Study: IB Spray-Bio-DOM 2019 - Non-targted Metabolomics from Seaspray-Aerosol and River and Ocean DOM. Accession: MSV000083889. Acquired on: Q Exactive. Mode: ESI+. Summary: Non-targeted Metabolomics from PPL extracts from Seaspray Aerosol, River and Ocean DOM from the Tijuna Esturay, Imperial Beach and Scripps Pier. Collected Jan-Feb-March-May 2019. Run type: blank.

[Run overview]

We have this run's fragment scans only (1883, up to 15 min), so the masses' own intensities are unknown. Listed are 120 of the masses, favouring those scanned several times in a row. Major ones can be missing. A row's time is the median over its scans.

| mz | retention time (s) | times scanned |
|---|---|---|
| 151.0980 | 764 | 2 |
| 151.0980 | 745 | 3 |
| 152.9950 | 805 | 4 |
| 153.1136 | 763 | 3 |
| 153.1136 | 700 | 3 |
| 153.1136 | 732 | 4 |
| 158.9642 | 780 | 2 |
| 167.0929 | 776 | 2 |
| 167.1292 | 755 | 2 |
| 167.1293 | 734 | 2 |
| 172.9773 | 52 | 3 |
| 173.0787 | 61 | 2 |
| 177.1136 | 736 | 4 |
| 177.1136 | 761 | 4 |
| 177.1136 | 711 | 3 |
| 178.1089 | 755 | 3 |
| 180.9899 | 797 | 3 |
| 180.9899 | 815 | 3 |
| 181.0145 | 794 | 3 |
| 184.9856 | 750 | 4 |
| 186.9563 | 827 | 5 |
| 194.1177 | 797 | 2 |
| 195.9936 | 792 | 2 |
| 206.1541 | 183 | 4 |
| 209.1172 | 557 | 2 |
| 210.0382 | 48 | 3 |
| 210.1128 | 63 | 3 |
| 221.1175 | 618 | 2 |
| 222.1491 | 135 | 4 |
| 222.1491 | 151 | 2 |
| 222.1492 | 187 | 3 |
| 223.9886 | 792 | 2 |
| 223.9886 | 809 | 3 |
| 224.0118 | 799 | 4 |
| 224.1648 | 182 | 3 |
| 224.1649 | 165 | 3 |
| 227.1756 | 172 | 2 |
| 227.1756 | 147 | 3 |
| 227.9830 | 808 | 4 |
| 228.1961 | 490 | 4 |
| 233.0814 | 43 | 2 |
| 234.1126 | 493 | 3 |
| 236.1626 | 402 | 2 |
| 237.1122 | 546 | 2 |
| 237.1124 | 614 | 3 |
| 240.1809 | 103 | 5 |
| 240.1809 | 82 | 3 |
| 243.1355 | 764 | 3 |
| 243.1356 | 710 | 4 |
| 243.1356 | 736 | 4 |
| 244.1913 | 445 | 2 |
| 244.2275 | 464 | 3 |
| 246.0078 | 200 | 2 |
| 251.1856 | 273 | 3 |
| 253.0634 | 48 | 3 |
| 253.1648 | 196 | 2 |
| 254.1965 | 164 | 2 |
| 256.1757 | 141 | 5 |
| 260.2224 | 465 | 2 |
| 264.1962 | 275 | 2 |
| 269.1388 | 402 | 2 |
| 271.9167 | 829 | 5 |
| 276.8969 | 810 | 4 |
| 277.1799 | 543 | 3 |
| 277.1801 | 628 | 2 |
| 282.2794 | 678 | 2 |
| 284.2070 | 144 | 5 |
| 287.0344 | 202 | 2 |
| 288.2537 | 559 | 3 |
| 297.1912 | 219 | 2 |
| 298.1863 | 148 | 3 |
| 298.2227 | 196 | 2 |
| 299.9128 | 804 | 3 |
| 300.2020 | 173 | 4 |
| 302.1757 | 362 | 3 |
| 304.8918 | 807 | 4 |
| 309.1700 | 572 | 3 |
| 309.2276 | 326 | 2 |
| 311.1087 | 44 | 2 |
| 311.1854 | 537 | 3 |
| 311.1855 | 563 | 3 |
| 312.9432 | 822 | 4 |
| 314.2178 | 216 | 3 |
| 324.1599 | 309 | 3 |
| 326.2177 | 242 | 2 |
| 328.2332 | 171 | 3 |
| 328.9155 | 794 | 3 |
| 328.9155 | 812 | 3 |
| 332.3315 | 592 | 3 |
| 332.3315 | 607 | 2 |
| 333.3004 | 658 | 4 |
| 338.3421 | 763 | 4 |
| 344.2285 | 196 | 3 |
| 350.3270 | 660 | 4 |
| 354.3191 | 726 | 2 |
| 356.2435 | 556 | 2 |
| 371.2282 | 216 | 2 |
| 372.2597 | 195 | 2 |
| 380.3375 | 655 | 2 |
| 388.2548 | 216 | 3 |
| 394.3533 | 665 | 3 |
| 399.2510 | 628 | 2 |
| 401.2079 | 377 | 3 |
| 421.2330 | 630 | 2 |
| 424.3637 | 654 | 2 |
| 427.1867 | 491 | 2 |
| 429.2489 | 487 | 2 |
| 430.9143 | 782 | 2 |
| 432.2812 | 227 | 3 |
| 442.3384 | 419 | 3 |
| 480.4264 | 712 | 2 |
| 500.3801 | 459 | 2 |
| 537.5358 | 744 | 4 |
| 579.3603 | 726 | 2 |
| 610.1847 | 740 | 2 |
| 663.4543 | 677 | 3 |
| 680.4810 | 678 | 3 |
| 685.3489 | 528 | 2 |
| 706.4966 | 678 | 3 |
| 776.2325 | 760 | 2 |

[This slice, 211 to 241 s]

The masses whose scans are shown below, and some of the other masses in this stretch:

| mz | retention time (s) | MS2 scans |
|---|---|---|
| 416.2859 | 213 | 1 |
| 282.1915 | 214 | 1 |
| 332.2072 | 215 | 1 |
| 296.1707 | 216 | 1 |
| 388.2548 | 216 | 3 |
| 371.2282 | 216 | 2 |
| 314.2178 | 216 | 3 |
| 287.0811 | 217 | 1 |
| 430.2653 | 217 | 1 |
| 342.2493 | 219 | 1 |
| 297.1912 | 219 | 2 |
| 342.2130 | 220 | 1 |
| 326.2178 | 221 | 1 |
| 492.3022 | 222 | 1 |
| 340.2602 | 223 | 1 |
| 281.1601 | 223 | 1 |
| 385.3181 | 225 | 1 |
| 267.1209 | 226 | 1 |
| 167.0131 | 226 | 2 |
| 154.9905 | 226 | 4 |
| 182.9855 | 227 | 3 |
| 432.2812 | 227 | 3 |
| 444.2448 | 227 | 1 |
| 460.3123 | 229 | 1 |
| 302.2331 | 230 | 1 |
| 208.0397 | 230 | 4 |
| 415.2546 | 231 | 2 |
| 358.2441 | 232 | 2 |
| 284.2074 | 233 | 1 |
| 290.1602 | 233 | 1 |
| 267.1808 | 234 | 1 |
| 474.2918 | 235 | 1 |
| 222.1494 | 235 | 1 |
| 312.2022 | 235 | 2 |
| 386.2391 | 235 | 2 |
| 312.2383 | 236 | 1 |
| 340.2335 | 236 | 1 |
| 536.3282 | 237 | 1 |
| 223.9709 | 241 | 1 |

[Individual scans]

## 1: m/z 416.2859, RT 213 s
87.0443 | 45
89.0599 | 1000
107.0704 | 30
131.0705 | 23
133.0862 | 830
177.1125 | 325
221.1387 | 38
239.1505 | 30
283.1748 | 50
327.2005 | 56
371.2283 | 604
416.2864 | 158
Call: C18H42NO9+; most likely C18H38O9 as [M+NH4]+. No structure assigned. Estimated probability 0.84. Class: Organooxygen compounds.
Peak formulas, by exact mass: 416.2864: C18H42NO9+ (precursor); 371.2283: C16H35O9+ loss of C2H7N; 283.1748: C12H27O7+; 177.1125: C8H17O4+; 133.0862: C6H13O3+; 89.0599: C4H9O2+; 87.0443: C4H7O2+
Candidates for C18H38O9 [M+NH4]+, with the chance of each: 3,6,9,12,15,18,21,24-octaoxahexacosan-1-ol, CCOCCOCCOCCOCCOCCOCCOCCOCCO, p=41%; not listed, p=59%

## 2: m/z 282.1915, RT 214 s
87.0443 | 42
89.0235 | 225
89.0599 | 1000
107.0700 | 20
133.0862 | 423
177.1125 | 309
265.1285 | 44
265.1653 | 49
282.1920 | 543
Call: [M+NH4]+ of C12H24O6, probably 18-Crown-6, C1COCCOCCOCCOCCOCCO1. Estimated probability 0.79. Class: Organooxygen compounds.
Peak formulas, by exact mass: 282.1920: C12H28NO6+ (precursor); 265.1653: C12H25O6+ loss of NH3; 177.1125: C8H17O4+; 133.0862: C6H13O3+; 89.0599: C4H9O2+; 89.0235: C3H5O3+; 87.0443: C4H7O2+
Candidates for C12H24O6 [M+NH4]+, with the chance of each: 18-Crown-6, C1COCCOCCOCCOCCOCCO1, p=79%; not listed, p=21%

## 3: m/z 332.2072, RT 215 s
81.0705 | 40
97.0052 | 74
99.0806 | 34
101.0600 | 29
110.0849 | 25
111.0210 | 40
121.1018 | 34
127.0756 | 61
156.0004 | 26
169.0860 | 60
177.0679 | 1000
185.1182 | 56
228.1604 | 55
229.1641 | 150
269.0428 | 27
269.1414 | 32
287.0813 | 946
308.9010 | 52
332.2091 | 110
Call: Ion formula probably C16H30NO6+. A better scan would help confirm this. Some main peaks are unassigned, so the spectrum may be mixed.

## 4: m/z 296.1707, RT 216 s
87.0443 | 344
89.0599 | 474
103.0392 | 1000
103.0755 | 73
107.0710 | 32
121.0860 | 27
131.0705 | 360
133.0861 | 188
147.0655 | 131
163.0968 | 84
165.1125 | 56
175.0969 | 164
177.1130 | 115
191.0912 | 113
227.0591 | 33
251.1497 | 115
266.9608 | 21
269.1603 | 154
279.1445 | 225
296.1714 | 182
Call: Tentatively 1,4,7,10,13,16-hexaoxacyclooctadecan-2-one, O=C1COCCOCCOCCOCCOCCO1 (C12H22O7, [M+NH4]+). Estimated probability 0.66.
Peak formulas, by exact mass: 296.1714: C12H26NO7+ (precursor); 279.1445: C12H23O7+ loss of NH3; 269.1603: C11H25O7+ loss of HCN; 251.1497: C11H23O6+ loss of CH3NO; 191.0912: C8H15O5+; 177.1130: C8H17O4+; 175.0969: C8H15O4+; 165.1125: C7H17O4+; 163.0968: C7H15O4+; 147.0655: C6H11O4+; 133.0861: C6H13O3+; 131.0705: C6H11O3+; 103.0755: C5H11O2+; 103.0392: C4H7O3+; 89.0599: C4H9O2+; 87.0443: C4H7O2+
Candidates for C12H22O7 [M+NH4]+, with the chance of each: 1,4,7,10,13,16-hexaoxacyclooctadecan-2-one, O=C1COCCOCCOCCOCCOCCO1, p=66%; not listed, p=34%

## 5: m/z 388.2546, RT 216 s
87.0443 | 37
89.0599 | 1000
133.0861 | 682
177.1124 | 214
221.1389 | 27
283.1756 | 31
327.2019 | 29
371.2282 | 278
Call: Tentatively Octaethylene glycol, OCCOCCOCCOCCOCCOCCOCCOCCO (C16H34O9, [M+NH4]+). Estimated probability 0.60. Class: Organooxygen compounds.
Peak formulas, by exact mass: 371.2282: C16H35O9+ loss of NH3; 177.1124: C8H17O4+; 133.0861: C6H13O3+; 89.0599: C4H9O2+
Candidates for C16H34O9 [M+NH4]+, with the chance of each: Octaethylene glycol, OCCOCCOCCOCCOCCOCCOCCOCCO, p=60%; not listed, p=40%

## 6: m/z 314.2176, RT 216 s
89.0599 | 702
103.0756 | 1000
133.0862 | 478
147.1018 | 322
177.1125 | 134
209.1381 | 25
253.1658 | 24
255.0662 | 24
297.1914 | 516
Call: [M+NH4]+ of C13H28O7, probably hexaethylene glycol monomethyl ether, COCCOCCOCCOCCOCCOCCO. Estimated probability 0.80. Class: Organooxygen compounds.
Peak formulas, by exact mass: 297.1914: C13H29O7+ loss of NH3; 147.1018: C7H15O3+ (piece *CCOCCOCCOC); 133.0862: C6H13O3+; 103.0756: C5H11O2+ (piece *CCOCCOC); 89.0599: C4H9O2+
Candidates for C13H28O7 [M+NH4]+, with the chance of each: hexaethylene glycol monomethyl ether, COCCOCCOCCOCCOCCOCCO, p=80%; not listed, p=20%

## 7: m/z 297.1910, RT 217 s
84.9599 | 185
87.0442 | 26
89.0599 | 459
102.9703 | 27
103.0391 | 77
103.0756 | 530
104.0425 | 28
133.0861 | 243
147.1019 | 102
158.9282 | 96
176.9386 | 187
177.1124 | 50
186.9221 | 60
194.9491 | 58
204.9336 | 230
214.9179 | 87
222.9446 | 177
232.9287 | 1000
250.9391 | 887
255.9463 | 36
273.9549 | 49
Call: Elutes with scan 6, and together they fit one molecule, C13H28O7, as [M+NH4]+ there and [M+H]+ here. The ion is then C13H29O7+.

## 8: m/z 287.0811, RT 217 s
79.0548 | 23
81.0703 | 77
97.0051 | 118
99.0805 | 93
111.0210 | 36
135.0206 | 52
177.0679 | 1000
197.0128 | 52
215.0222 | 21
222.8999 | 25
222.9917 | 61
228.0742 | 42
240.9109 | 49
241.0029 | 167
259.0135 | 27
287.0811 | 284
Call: [M+H]+ of C9H20O6P2, probably CCC1(COP(C)(=O)OC)COP(C)(=O)OC1. Estimated probability 0.76. Class: Organooxygen compounds.
Peak formulas, by exact mass: 287.0811: C9H21O6P2+ (precursor); 197.0128: C5H11O4P2+ loss of C4H10O2; 177.0679: C7H14O3P+ (piece *CC1(CC)COP(C)(=O)OC1); 135.0206: C4H8O3P+; 99.0805: C6H11O+; 97.0051: CH6O3P+; 81.0703: C6H9+
Candidates for C9H20O6P2 [M+H]+, with the chance of each: CCC1(COP(C)(=O)OC)COP(C)(=O)OC1, p=76%; not listed, p=24%

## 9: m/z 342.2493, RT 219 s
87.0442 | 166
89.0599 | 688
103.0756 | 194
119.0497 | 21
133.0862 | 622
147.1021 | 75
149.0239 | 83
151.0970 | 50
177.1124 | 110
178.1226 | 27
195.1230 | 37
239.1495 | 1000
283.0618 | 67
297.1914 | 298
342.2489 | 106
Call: C15H36NO7+; most likely C15H32O7 as [M+NH4]+. No structure assigned. Estimated probability 0.80.
Peak formulas, by exact mass: 342.2489: C15H36NO7+ (precursor); 297.1914: C13H29O7+ loss of C2H7N; 239.1495: C10H23O6+; 177.1124: C8H17O4+; 151.0970: C6H15O4+; 147.1021: C7H15O3+; 133.0862: C6H13O3+; 103.0756: C5H11O2+; 89.0599: C4H9O2+; 87.0442: C4H7O2+

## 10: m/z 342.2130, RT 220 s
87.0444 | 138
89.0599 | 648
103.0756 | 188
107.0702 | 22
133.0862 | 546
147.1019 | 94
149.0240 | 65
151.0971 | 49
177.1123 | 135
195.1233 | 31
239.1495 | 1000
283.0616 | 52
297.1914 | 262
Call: C14H32NO8+; most likely C14H28O8 as [M+NH4]+. No structure assigned. Estimated probability 0.84.
Peak formulas, by exact mass: 297.1914: C13H29O7+ loss of CH3NO; 239.1495: C10H23O6+; 177.1123: C8H17O4+; 151.0971: C6H15O4+; 149.0240: C8H5O3+; 147.1019: C7H15O3+; 133.0862: C6H13O3+; 103.0756: C5H11O2+; 89.0599: C4H9O2+; 87.0444: C4H7O2+
Candidates for C14H28O8 [M+NH4]+, with the chance of each: COC(=O)CCOCCOCCOCCOCCOCCO, p=5%; CC(C)(OCCOCCOCCOCCOCCO)C(=O)O (in silico), p=4%; formylmethyl hexaethylene glycol, O=CCOCCOCCOCCOCCOCCOCCO, p=3%; not listed, p=88%

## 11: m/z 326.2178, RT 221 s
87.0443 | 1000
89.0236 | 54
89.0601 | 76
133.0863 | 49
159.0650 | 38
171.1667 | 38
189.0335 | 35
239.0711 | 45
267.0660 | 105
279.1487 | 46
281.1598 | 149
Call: C14H32NO7+; most likely C14H28O7 as [M+NH4]+. No structure assigned. Estimated probability 0.94.
Peak formulas, by exact mass: 281.1598: C12H25O7+ loss of C2H7N; 133.0863: C6H13O3+; 89.0601: C4H9O2+; 89.0236: C3H5O3+; 87.0443: C4H7O2+
Candidates for C14H28O7 [M+NH4]+, with the chance of each: CCOCCOCCOCCOCCOCCOC(C)=O, p=25%; not listed, p=75%

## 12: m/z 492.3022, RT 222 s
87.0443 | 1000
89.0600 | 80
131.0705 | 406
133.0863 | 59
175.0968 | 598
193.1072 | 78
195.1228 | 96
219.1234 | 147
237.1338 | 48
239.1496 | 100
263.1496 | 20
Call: Ion formula probably C20H46NO12+. Estimated probability 0.68.
Peak formulas, by exact mass: 239.1496: C10H23O6+; 237.1338: C10H21O6+; 219.1234: C10H19O5+; 195.1228: C8H19O5+; 193.1072: C8H17O5+; 175.0968: C8H15O4+; 133.0863: C6H13O3+; 131.0705: C6H11O3+; 89.0600: C4H9O2+; 87.0443: C4H7O2+

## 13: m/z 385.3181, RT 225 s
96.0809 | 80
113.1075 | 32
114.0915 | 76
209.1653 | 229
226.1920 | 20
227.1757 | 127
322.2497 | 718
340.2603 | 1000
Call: Neutral losses: C2H7N to 340.2603. Candidate ion formulas, none certain: C20H41N4O3+, score 0.66. Top candidate: [M+H]+ of C20H40N4O3. Under C20H41N4O3+: fragments: 340.2603 C18H34N3O3+, 322.2497 C18H32N3O2+, 227.1757 C12H23N2O2+, 209.1653 C12H21N2O+, 114.0915 C6H12NO+, 96.0809 C6H10N+.

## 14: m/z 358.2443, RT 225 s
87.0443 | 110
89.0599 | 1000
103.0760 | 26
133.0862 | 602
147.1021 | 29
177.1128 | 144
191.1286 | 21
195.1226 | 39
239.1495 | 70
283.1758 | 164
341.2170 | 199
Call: C15H36NO8+; most likely C15H32O8 as [M+NH4]+. No structure assigned. Estimated probability 0.99. Class: Organooxygen compounds.
Peak formulas, by exact mass: 341.2170: C15H33O8+ loss of NH3; 283.1758: C12H27O7+ loss of C3H9NO; 239.1495: C10H23O6+; 177.1128: C8H17O4+; 133.0862: C6H13O3+; 89.0599: C4H9O2+; 87.0443: C4H7O2+

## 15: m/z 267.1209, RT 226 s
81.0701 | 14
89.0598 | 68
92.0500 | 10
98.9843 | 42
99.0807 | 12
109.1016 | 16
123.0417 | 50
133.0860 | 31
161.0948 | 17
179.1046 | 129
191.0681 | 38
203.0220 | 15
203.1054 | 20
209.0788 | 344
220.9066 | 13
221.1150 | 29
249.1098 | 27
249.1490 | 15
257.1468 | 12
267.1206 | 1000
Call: C12H20NaO5+; most likely C12H20O5 as [M+Na]+. No structure assigned. Estimated probability 0.88.
Peak formulas, by exact mass: 267.1206: C12H20NaO5+ (precursor); 249.1098: C12H18NaO4+ loss of H2O; 221.1150: C11H18NaO3+ loss of CH2O2; 209.0788: C9H14NaO4+ loss of C3H6O; 203.1054: C11H16NaO2+ loss of CH2O2 + H2O; 191.0681: C9H12NaO3+ loss of C3H8O2; 179.1046: C9H16NaO2+ loss of C3H4O3; 161.0948: C9H14NaO+; 133.0860: C6H13O3+; 123.0417: C5H8NaO2+; 109.1016: C8H13+; 89.0598: C4H9O2+; 81.0701: C6H9+

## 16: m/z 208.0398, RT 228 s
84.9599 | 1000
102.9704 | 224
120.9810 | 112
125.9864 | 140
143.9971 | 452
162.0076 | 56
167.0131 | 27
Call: Probably not a sample metabolite as such: calcium adduct ion, CaC7H10N3O2+. Estimated probability 0.80.

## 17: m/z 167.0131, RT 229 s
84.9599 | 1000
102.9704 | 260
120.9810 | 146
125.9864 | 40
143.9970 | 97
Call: Reads as inorganic or metal-containing ion. Estimated probability 0.80.

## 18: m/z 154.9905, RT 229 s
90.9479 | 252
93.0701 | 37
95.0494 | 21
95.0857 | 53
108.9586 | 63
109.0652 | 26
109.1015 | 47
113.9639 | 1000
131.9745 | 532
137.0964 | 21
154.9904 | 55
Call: Probably not a sample metabolite as such: iron adduct ion, FeC4H7N2O+. Estimated probability 0.92.

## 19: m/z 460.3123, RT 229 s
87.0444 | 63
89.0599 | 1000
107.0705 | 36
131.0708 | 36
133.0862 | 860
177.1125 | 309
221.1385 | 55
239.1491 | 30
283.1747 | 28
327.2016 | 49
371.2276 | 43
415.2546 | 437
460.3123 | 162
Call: Tentatively PEG-10EO, CCOCCOCCOCCOCCOCCOCCOCCOCCOCCO (C20H42O10, [M+NH4]+). Estimated probability 0.55. Class: Organooxygen compounds.
Peak formulas, by exact mass: 460.3123: C20H46NO10+ (precursor); 415.2546: C18H39O10+ loss of C2H7N; 371.2276: C16H35O9+ loss of C4H11NO; 327.2016: C14H31O8+; 221.1385: C10H21O5+; 177.1125: C8H17O4+; 133.0862: C6H13O3+; 89.0599: C4H9O2+; 87.0444: C4H7O2+
Candidates for C20H42O10 [M+NH4]+, with the chance of each: PEG-10EO, CCOCCOCCOCCOCCOCCOCCOCCOCCOCCO, p=55%; not listed, p=45%

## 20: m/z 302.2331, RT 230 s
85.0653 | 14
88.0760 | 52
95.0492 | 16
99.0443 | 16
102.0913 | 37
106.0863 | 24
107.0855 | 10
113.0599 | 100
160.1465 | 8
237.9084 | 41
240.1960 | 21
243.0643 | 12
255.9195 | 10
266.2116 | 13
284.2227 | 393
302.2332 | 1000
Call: The ion is C16H32NO4+. Estimated probability 0.96.
Peak formulas, by exact mass: 302.2332: C16H32NO4+ (precursor); 284.2227: C16H30NO3+ loss of H2O; 240.1960: C14H26NO2+ loss of C2H6O2; 113.0599: C6H9O2+; 106.0863: C4H12NO2+; 102.0913: C5H12NO+; 95.0492: C6H7O+; 88.0760: C4H10NO+

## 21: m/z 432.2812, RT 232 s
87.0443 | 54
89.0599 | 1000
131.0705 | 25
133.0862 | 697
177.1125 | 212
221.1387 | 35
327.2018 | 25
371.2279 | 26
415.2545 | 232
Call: [M+NH4]+ of C18H38O10, probably Nonaethylene glycol, OCCOCCOCCOCCOCCOCCOCCOCCOCCO. Estimated probability 0.72. Class: Organooxygen compounds.
Peak formulas, by exact mass: 415.2545: C18H39O10+ loss of NH3; 177.1125: C8H17O4+ (piece *CCOCCOCCOCCO); 133.0862: C6H13O3+ (piece *CCOCCOCCO); 89.0599: C4H9O2+ (piece *CCOCCO); 87.0443: C4H7O2+
Candidates for C18H38O10 [M+NH4]+, with the chance of each: Nonaethylene glycol, OCCOCCOCCOCCOCCOCCOCCOCCOCCO, p=72%; not listed, p=28%

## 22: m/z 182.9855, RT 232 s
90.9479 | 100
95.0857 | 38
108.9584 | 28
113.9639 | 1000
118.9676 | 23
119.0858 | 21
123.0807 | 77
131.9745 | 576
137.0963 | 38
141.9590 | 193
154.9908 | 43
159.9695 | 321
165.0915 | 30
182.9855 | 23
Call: Reads as inorganic or metal-containing ion. A better scan would help confirm this. Estimated probability 0.78.

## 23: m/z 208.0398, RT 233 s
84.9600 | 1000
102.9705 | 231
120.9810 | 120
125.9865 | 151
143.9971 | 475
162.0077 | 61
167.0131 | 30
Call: Probably not a sample metabolite as such: calcium adduct ion, CaC7H10N3O2+. Estimated probability 0.80.

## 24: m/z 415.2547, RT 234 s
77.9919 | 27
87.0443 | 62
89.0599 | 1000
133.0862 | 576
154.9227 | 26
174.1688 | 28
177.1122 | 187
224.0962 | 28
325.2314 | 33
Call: Appears at about the same time as scan 21, and together they fit one molecule, C18H38O10, as [M+NH4]+ there and [M+H]+ here. Tentatively Nonaethylene glycol, OCCOCCOCCOCCOCCOCCOCCOCCOCCO (C18H38O10, [M+H]+). Estimated probability 0.66. Class: Organooxygen compounds.
Peak formulas, by exact mass: 177.1122: C8H17O4+; 133.0862: C6H13O3+; 89.0599: C4H9O2+; 87.0443: C4H7O2+
Candidates for C18H38O10 [M+H]+, with the chance of each: Nonaethylene glycol, OCCOCCOCCOCCOCCOCCOCCOCCOCCO, p=66%; not listed, p=34%

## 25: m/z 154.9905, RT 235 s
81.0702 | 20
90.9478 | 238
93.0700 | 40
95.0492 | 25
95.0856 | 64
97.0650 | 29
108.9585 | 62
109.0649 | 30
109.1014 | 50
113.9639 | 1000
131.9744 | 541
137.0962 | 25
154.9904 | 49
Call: Probably not a sample metabolite as such: iron adduct ion, FeC4H7N2O+. Estimated probability 0.92.

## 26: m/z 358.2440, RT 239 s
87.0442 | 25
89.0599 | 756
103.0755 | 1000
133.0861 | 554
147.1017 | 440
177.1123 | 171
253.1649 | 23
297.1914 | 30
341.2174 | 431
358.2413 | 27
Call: [M+NH4]+ of C15H32O8, probably COCCOCCOCCOCCOCCOCCOCCO. Estimated probability 0.76. Class: Organooxygen compounds.
Peak formulas, by exact mass: 358.2413: C15H36NO8+ (precursor); 341.2174: C15H33O8+ loss of NH3; 177.1123: C8H17O4+; 147.1017: C7H15O3+ (piece *CCOCCOCCOC); 133.0861: C6H13O3+; 103.0755: C5H11O2+ (piece *CCOCCOC); 89.0599: C4H9O2+
Candidates for C15H32O8 [M+NH4]+, with the chance of each: COCCOCCOCCOCCOCCOCCOCCO, p=76%; not listed, p=24%

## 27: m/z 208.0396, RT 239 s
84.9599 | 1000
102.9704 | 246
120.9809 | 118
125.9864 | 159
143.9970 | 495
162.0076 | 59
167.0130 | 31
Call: Probably not a sample metabolite as such: calcium adduct ion, CaC7H10N3O2+. Estimated probability 0.80.

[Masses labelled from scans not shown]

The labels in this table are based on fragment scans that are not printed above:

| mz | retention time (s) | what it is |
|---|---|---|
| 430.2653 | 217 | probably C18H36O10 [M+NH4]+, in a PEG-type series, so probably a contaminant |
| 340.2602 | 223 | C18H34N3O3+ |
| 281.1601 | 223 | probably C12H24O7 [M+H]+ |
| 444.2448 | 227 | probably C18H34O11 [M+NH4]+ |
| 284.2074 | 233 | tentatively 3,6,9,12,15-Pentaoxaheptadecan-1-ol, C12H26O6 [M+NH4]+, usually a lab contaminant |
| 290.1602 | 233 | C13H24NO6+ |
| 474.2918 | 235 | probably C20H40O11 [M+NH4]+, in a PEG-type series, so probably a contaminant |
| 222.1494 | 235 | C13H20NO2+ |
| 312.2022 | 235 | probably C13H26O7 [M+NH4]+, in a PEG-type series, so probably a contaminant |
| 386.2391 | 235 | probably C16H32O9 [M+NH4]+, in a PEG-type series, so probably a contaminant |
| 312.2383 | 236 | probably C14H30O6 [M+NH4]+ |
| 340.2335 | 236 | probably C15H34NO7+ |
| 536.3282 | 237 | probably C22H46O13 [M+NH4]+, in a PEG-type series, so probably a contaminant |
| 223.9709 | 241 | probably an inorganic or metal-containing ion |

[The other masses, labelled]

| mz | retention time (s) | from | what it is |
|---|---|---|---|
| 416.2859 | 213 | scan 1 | probably C18H38O9 [M+NH4]+, in a PEG-type series, so probably a contaminant |
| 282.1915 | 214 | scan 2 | likely 18-Crown-6, C12H24O6 [M+NH4]+, usually a lab contaminant |
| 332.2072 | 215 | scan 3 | tentatively C16H30NO6+ (the spectrum may be mixed) |
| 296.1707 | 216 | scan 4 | tentatively 1,4,7,10,13,16-hexaoxacyclooctadecan-2-one, C12H22O7 [M+NH4]+, usually a lab contaminant |
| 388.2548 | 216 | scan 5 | tentatively Octaethylene glycol, C16H34O9 [M+NH4]+, usually a lab contaminant |
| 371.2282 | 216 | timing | probably [M+H]+ of the molecule that gives 388.2548 (tentatively Octaethylene glycol), usually a lab contaminant |
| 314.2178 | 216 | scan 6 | likely hexaethylene glycol monomethyl ether, C13H28O7 [M+NH4]+, usually a lab contaminant |
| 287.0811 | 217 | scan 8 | likely CCC1(COP(C)(=O)OC)COP(C)(=O)OC1, C9H20O6P2 [M+H]+, usually a lab contaminant |
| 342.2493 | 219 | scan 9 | probably C15H32O7 [M+NH4]+ |
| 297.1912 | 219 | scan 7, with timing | probably [M+H]+ of the molecule that gives 314.2178 (likely hexaethylene glycol monomethyl ether), usually a lab contaminant |
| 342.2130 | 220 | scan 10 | probably C14H28O8 [M+NH4]+, in a PEG-type series, so probably a contaminant |
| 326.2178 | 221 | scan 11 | probably C14H28O7 [M+NH4]+, in a PEG-type series, so probably a contaminant |
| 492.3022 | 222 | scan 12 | tentatively C20H46NO12+, in a PEG-type series, so probably a contaminant |
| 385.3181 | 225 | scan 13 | unassigned |
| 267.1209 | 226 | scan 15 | probably C12H20O5 [M+Na]+ |
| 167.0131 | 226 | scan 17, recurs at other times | probably an inorganic or metal-containing ion (perhaps background, or a peak's tail) |
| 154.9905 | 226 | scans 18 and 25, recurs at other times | probably an iron adduct ion (perhaps background, or a peak's tail) |
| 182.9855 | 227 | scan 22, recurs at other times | probably an inorganic or metal-containing ion (perhaps background, or a peak's tail) |
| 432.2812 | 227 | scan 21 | likely Nonaethylene glycol, C18H38O10 [M+NH4]+, usually a lab contaminant |
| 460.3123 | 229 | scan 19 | tentatively PEG-10EO, C20H42O10 [M+NH4]+, usually a lab contaminant |
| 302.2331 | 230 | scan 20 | C16H32NO4+ |
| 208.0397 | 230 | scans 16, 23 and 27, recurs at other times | probably a calcium adduct ion (perhaps background, or a peak's tail) |
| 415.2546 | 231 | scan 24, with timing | probably [M+H]+ of the molecule that gives 432.2812 (likely Nonaethylene glycol), usually a lab contaminant |
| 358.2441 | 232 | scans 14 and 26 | likely COCCOCCOCCOCCOCCOCCOCCO, C15H32O8 [M+NH4]+, usually a lab contaminant |
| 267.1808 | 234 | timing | probably [M+H]+ of the molecule that gives 284.2074 (tentatively 3,6,9,12,15-Pentaoxaheptadecan-1-ol), usually a lab contaminant |

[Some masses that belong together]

- At 216 s, 2 masses probably come from one molecule, tentatively Octaethylene glycol (C16H34O9), usually a lab contaminant: 388.2548 [M+NH4]+ and 371.2282 [M+H]+.
- At 216 s, 2 masses probably come from one molecule, likely hexaethylene glycol monomethyl ether (C13H28O7), usually a lab contaminant: 314.2178 [M+NH4]+ and 297.1912 [M+H]+.
- At 227 s, 2 masses probably come from one molecule, likely Nonaethylene glycol (C18H38O10), usually a lab contaminant: 432.2812 [M+NH4]+ and 415.2546 [M+H]+.
- At 233 s, 2 masses probably come from one molecule, tentatively 3,6,9,12,15-Pentaoxaheptadecan-1-ol (C12H26O6), usually a lab contaminant: 284.2074 [M+NH4]+ and 267.1808 [M+H]+.